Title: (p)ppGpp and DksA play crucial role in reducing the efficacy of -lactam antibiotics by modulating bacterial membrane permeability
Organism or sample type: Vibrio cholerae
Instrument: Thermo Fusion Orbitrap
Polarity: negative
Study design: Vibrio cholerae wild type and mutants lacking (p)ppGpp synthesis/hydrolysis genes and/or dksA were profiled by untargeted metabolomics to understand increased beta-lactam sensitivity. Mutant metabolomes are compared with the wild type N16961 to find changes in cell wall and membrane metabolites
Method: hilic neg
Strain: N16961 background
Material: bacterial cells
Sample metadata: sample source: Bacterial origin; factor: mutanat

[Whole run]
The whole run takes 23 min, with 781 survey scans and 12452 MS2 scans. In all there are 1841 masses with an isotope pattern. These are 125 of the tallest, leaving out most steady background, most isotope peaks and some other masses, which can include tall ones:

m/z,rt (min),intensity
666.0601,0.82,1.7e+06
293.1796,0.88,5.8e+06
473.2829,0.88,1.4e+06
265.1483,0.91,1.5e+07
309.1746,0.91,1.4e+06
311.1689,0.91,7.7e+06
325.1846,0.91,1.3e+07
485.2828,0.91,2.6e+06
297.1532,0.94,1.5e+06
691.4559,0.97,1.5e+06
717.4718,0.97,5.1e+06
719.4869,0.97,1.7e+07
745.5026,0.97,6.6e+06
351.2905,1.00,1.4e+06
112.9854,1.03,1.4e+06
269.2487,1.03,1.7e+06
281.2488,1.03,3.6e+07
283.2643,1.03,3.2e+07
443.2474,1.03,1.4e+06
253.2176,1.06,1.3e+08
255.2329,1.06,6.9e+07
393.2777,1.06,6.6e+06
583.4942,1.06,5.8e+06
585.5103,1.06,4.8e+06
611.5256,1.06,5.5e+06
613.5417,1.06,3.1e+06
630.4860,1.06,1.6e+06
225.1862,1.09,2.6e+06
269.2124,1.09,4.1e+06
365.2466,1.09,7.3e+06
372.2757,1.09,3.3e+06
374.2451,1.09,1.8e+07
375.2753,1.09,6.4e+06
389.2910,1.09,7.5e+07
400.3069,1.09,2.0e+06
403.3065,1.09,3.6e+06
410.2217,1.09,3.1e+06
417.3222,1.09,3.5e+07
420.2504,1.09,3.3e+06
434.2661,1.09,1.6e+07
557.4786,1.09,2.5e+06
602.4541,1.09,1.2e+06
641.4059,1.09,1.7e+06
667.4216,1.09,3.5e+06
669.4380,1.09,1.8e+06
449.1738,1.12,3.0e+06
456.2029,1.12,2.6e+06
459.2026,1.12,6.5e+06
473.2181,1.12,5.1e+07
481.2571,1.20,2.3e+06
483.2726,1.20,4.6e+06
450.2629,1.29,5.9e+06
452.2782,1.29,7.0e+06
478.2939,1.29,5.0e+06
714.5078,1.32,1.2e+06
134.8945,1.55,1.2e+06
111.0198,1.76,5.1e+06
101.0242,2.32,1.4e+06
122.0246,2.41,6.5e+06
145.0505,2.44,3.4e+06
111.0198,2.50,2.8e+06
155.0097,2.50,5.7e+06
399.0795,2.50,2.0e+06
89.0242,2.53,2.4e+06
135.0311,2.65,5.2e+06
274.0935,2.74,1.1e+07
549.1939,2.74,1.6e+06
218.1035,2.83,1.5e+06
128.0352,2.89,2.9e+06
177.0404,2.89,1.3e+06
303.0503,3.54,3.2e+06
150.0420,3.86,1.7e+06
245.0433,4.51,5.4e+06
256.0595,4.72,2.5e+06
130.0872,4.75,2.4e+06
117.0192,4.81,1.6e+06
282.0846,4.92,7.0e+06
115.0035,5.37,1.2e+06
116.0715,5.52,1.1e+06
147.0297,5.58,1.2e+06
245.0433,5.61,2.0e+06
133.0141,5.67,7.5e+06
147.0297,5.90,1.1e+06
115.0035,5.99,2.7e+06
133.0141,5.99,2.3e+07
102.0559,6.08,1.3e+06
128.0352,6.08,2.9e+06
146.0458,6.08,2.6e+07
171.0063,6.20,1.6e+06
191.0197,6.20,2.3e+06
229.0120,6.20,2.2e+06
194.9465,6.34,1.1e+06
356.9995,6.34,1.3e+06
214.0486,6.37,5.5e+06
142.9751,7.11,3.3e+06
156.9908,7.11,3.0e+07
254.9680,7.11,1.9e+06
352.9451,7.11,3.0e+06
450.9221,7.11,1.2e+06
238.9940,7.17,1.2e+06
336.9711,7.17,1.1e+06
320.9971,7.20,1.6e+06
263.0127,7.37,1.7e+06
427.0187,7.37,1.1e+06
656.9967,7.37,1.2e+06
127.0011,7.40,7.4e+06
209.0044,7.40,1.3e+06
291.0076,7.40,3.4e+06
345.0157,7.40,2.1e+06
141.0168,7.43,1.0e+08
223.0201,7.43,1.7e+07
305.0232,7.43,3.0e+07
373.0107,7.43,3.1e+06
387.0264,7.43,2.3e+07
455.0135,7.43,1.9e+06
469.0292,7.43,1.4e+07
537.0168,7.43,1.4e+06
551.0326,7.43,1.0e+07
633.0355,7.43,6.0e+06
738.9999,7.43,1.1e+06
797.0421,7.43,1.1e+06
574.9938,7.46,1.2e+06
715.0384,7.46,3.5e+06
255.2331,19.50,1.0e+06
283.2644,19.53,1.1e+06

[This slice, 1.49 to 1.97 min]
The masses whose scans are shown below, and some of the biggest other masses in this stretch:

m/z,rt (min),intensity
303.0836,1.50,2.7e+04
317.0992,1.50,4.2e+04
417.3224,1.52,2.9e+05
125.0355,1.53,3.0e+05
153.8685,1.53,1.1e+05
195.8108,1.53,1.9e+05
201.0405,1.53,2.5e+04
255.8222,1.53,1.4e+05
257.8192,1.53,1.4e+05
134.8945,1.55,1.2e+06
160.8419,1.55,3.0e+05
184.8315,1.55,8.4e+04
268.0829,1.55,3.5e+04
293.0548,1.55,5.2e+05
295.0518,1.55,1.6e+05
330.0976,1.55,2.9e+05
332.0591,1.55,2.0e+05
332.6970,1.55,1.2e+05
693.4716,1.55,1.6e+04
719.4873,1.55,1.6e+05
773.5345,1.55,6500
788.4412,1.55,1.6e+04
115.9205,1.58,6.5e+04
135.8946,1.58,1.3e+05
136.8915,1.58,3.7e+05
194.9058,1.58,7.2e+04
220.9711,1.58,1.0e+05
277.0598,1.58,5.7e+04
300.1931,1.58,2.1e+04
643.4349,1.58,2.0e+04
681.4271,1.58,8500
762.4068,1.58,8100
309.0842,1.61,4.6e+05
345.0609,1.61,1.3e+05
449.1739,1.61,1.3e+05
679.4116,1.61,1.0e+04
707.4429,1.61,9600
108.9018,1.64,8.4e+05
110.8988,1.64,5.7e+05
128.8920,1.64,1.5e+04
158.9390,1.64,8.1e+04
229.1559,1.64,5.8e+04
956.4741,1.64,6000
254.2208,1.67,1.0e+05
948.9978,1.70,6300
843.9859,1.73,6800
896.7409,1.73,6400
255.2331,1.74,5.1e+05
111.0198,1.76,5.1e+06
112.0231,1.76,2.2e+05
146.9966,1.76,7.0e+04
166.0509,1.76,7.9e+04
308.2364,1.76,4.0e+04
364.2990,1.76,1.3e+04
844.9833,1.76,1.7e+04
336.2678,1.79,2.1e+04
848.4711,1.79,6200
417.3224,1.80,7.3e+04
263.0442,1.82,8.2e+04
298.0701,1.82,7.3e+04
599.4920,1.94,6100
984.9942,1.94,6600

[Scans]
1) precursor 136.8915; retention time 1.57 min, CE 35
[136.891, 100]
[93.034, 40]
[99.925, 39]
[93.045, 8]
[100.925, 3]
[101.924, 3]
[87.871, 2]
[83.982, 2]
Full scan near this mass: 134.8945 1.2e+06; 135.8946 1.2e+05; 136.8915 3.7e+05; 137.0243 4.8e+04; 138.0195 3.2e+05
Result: Likely inorganic or metal-containing ion. This scan alone may not settle the call.

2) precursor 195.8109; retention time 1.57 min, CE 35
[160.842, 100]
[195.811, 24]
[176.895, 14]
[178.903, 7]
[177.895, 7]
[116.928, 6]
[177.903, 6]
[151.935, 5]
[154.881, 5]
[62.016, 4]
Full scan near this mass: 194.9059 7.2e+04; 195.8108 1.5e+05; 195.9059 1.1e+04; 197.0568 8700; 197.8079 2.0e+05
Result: Likely inorganic or metal-containing ion.

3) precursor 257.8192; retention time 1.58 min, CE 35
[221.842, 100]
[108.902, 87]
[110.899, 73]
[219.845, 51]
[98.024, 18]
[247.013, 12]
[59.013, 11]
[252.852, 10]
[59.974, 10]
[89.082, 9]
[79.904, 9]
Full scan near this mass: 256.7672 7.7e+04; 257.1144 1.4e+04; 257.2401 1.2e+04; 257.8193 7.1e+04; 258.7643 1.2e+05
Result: Likely inorganic or metal-containing ion.

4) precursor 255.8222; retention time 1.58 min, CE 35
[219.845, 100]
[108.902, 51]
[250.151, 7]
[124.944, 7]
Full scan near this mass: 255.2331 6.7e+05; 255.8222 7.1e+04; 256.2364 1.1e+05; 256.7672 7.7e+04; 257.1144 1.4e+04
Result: Likely inorganic or metal-containing ion. The spectrum may be mixed.

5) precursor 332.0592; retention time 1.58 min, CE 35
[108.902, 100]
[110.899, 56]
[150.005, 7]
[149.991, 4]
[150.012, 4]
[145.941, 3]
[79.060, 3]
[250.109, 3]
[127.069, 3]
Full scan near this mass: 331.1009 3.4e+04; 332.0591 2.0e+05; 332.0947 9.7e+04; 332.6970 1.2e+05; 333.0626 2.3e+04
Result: Likely inorganic or metal-containing ion. The spectrum may be mixed.

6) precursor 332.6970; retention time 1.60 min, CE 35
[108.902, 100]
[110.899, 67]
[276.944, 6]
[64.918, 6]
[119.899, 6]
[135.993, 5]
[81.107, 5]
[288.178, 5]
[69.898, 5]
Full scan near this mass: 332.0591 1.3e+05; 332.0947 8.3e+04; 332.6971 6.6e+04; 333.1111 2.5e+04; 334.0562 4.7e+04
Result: Likely inorganic or metal-containing ion. The spectrum may be mixed.

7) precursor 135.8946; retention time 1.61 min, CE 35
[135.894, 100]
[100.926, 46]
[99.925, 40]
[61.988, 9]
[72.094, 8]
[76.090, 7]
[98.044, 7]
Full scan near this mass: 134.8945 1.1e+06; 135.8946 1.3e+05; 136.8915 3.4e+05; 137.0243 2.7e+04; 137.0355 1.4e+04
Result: Likely inorganic or metal-containing ion. This scan alone may not settle the call.

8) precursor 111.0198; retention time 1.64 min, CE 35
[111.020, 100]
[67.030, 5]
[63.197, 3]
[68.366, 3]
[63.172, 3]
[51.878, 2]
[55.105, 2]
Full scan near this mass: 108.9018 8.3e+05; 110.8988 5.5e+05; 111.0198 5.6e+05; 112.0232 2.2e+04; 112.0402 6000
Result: Composition C4H3N2O2-; not identified further. This scan alone may not settle the call. The spectrum may be mixed.

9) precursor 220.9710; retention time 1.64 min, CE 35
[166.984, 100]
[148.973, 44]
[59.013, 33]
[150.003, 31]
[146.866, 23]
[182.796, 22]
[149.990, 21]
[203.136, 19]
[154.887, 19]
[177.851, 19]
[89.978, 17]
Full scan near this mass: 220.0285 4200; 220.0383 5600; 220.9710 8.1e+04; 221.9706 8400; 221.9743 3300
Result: Likely inorganic or metal-containing ion. This scan alone may not settle the call.

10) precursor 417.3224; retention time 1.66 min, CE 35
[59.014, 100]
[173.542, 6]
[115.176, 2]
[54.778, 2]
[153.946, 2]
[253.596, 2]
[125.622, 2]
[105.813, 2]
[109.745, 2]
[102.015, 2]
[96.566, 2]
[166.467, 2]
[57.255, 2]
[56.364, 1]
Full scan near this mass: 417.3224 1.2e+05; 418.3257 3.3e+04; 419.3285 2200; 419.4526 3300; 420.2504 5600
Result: Composition C23H45O6-; not identified further.
Peak assignments: 59.014 C2H3O2-

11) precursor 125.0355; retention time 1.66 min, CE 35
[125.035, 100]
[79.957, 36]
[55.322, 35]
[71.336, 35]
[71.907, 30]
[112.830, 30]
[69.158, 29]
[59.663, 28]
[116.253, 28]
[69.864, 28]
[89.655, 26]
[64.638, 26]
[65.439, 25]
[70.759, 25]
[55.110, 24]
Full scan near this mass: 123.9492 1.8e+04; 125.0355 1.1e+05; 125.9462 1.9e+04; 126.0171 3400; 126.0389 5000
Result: Best ion formula, uncertain: C5H5N2O2-. This scan alone may not settle the call. Much of the strong signal is not assigned to this ion.

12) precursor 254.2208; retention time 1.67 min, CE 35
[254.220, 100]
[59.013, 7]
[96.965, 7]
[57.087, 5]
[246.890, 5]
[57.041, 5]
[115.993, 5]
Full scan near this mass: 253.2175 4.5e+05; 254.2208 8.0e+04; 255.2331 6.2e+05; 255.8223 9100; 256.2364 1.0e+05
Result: Best ion formula, uncertain: C16H29O2-. What was isolated is the M+1 isotope of that ion.

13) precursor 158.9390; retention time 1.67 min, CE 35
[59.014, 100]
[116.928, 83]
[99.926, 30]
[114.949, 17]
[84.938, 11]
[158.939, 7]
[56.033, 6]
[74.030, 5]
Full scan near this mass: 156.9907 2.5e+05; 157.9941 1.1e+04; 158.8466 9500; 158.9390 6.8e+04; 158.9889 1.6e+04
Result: Likely inorganic or metal-containing ion.

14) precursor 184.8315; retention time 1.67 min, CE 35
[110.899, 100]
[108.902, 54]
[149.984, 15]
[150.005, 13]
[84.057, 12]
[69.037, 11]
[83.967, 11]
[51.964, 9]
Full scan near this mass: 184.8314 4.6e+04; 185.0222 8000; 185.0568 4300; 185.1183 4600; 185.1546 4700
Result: Likely inorganic or metal-containing ion.

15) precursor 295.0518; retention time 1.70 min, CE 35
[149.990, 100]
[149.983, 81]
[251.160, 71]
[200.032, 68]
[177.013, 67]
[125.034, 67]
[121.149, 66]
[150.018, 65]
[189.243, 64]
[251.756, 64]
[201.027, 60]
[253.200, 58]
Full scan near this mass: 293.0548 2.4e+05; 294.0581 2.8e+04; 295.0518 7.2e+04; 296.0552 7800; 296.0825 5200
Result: Best ion formula, uncertain: C10H14ClN2O6-. What was isolated is the M+2 isotope of that ion.

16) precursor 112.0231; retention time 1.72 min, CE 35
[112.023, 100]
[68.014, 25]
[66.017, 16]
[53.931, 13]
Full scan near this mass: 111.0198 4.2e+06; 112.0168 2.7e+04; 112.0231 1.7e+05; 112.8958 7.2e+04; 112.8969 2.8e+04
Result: Best ion formula, uncertain: C4H3N2O2-. What was isolated is the M+1 isotope of that ion.

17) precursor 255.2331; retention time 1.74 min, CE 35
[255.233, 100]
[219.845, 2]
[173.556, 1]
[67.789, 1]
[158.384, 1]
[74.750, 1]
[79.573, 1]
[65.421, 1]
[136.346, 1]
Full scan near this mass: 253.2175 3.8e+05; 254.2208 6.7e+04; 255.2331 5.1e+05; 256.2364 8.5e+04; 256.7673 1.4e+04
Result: Best ion formula, uncertain: C16H31O2-. This scan alone may not settle the call.

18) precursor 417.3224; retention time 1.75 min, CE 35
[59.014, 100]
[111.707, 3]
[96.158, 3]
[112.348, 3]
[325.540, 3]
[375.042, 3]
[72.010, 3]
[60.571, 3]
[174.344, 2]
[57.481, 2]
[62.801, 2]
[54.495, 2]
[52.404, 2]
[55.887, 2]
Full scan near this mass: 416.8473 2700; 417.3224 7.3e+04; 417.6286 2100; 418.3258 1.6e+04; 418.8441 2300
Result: Composition C23H45O6-; not identified further.
Peak assignments: 59.014 C2H3O2-

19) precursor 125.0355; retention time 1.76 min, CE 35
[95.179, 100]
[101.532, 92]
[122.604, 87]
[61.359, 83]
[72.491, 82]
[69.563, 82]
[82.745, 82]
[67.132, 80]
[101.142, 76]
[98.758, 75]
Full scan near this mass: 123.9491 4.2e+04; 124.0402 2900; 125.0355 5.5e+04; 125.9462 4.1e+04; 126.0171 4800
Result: Best ion formula, uncertain: C5H5N2O2-. This scan alone may not settle the call. Much of the strong signal is not assigned to this ion.

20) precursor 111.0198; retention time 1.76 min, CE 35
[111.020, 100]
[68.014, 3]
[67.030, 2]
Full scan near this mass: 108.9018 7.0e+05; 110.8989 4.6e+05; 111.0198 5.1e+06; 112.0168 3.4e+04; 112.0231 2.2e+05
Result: Ion C4H3N2O2-, likely [M-H]- of C4H4N2O2; structure open. This scan alone may not settle the call.
Peak assignments: 111.020 precursor; 68.014 C3H2NO- (loss of HNCO); 67.030 C3H3N2- (loss of CO2)
Candidates for C4H4N2O2 [M-H]-, with the chance of each: Uracil, O=c1cc[nH]c(=O)[nH]1: 29%; O=C1C=CC(=NO)N1: 12%; Cellocidin, NC(=O)C#CC(N)=O: 5%; none of these: 54%

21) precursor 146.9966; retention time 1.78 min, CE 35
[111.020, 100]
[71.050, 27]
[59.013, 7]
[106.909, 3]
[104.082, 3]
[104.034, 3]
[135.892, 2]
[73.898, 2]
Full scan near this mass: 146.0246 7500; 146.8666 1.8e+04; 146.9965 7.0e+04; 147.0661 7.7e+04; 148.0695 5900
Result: Appears at about the same time as scan 20, and the two masses fit one molecule, C4H4N2O2, as [M-H]- there and [M+Cl]- here. That would make the ion C4H4ClN2O2-.
Peak assignments: 111.020 C4H3N2O2- (loss of HCl); 59.013 C2H3O2- (loss of C2HClN2)

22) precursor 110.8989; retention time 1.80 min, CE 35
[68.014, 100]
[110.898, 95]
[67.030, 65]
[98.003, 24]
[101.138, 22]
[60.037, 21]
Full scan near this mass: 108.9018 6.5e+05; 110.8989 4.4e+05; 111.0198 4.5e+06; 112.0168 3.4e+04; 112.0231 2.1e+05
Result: No formula scored well. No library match. The spectrum may be mixed.

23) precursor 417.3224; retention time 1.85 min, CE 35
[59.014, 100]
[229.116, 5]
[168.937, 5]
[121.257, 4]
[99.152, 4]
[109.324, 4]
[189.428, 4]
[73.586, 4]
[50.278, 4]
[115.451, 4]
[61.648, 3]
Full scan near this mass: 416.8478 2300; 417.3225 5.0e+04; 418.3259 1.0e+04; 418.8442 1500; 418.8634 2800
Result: Best ion formula, uncertain: C23H45O6-.
Peak assignments: 59.014 C2H3O2-

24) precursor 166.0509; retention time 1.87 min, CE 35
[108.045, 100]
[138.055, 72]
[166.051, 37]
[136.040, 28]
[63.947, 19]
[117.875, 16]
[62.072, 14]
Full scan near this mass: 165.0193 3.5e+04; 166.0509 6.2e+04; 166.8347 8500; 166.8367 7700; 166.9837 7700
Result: [M-H]- of C8H9NO3; best candidate, uncertain: Pyridoxal, Cc1ncc(CO)c(C=O)c1O.
Peak assignments: 166.051 precursor; 138.055 C7H8NO2- (loss of CO); 136.040 C7H6NO2- (loss of CH2O); 108.045 C6H6NO- (loss of C2H2O2)
Candidates for C8H9NO3 [M-H]-, with the chance of each: Pyridoxal, Cc1ncc(CO)c(C=O)c1O: 51%; 3-hydroxy-5-(hydroxymethyl)-4-methylpyridine-2-carbaldehyde, Cc1c(CO)cnc(C=O)c1O: 4%; none of these: 45%

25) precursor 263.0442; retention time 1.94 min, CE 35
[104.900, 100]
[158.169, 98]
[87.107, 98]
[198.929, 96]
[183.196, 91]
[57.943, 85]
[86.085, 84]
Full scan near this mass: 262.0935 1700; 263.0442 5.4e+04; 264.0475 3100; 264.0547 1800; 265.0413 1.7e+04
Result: Likely inorganic or metal-containing ion. This scan alone may not settle the call.

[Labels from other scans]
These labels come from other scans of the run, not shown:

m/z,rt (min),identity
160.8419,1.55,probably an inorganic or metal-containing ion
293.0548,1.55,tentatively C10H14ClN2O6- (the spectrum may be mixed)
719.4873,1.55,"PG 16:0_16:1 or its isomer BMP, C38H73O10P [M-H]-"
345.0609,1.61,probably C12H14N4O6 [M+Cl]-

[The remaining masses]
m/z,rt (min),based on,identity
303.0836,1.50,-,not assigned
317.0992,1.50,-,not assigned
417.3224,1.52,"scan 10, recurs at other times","C23H45O6- (perhaps background, or a peak's tail)"
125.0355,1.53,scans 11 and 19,tentatively C5H5N2O2- (the spectrum may be mixed)
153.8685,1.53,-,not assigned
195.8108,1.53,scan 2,probably an inorganic or metal-containing ion
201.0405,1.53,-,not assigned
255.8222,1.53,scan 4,probably an inorganic or metal-containing ion
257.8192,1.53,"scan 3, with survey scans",probably an isotope peak of 255.8222
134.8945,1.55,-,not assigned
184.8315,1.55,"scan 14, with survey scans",probably an isotope peak of 182.8345
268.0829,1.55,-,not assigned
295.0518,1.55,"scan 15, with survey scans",probably an isotope peak of 293.0548
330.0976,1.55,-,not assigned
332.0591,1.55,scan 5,probably an inorganic or metal-containing ion
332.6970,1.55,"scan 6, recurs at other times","probably an inorganic or metal-containing ion (perhaps background, or a peak's tail)"
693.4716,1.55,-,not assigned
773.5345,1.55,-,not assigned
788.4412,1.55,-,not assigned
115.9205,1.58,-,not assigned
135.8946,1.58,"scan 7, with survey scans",probably an isotope peak of 134.8945
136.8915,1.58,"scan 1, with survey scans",probably an isotope peak of 134.8945
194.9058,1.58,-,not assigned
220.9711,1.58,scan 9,probably an inorganic or metal-containing ion
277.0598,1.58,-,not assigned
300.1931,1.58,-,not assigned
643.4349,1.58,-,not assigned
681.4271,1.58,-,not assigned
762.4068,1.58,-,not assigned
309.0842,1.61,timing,probably [M-H]- of the molecule that gives 345.0609 (C12H14N4O6)
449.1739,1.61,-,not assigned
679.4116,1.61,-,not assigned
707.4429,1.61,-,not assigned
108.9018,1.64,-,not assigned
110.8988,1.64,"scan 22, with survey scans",probably an isotope peak of 108.9018
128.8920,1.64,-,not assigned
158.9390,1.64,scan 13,probably an inorganic or metal-containing ion
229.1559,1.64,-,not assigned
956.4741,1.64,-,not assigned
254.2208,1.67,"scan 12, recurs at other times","perhaps an isotope peak of C16H29O2- (perhaps background, or a peak's tail)"
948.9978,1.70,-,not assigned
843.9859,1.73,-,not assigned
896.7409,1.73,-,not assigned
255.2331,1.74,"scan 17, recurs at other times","tentatively C16H31O2- (perhaps background, or a peak's tail)"
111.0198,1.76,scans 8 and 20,probably C4H4N2O2 [M-H]-
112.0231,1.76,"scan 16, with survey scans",probably an isotope peak of 111.0198
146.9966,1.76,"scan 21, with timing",probably [M+Cl]- of the molecule that gives 111.0198 (C4H4N2O2)
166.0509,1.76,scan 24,"tentatively Pyridoxal, C8H9NO3 [M-H]-"
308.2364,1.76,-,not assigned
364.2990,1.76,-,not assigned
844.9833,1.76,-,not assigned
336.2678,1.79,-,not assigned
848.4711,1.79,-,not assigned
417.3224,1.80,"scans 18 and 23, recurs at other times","C23H45O6- (perhaps background, or a peak's tail)"
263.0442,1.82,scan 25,probably an inorganic or metal-containing ion
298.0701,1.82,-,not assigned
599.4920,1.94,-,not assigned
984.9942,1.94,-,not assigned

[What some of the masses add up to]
- At 1.61 min, 2 masses probably come from one molecule, C12H14N4O6: 345.0609 [M+Cl]- and 309.0842 [M-H]-.
- At 1.76 min, 2 masses probably come from one molecule, C4H4N2O2: 111.0198 [M-H]- and 146.9966 [M+Cl]-.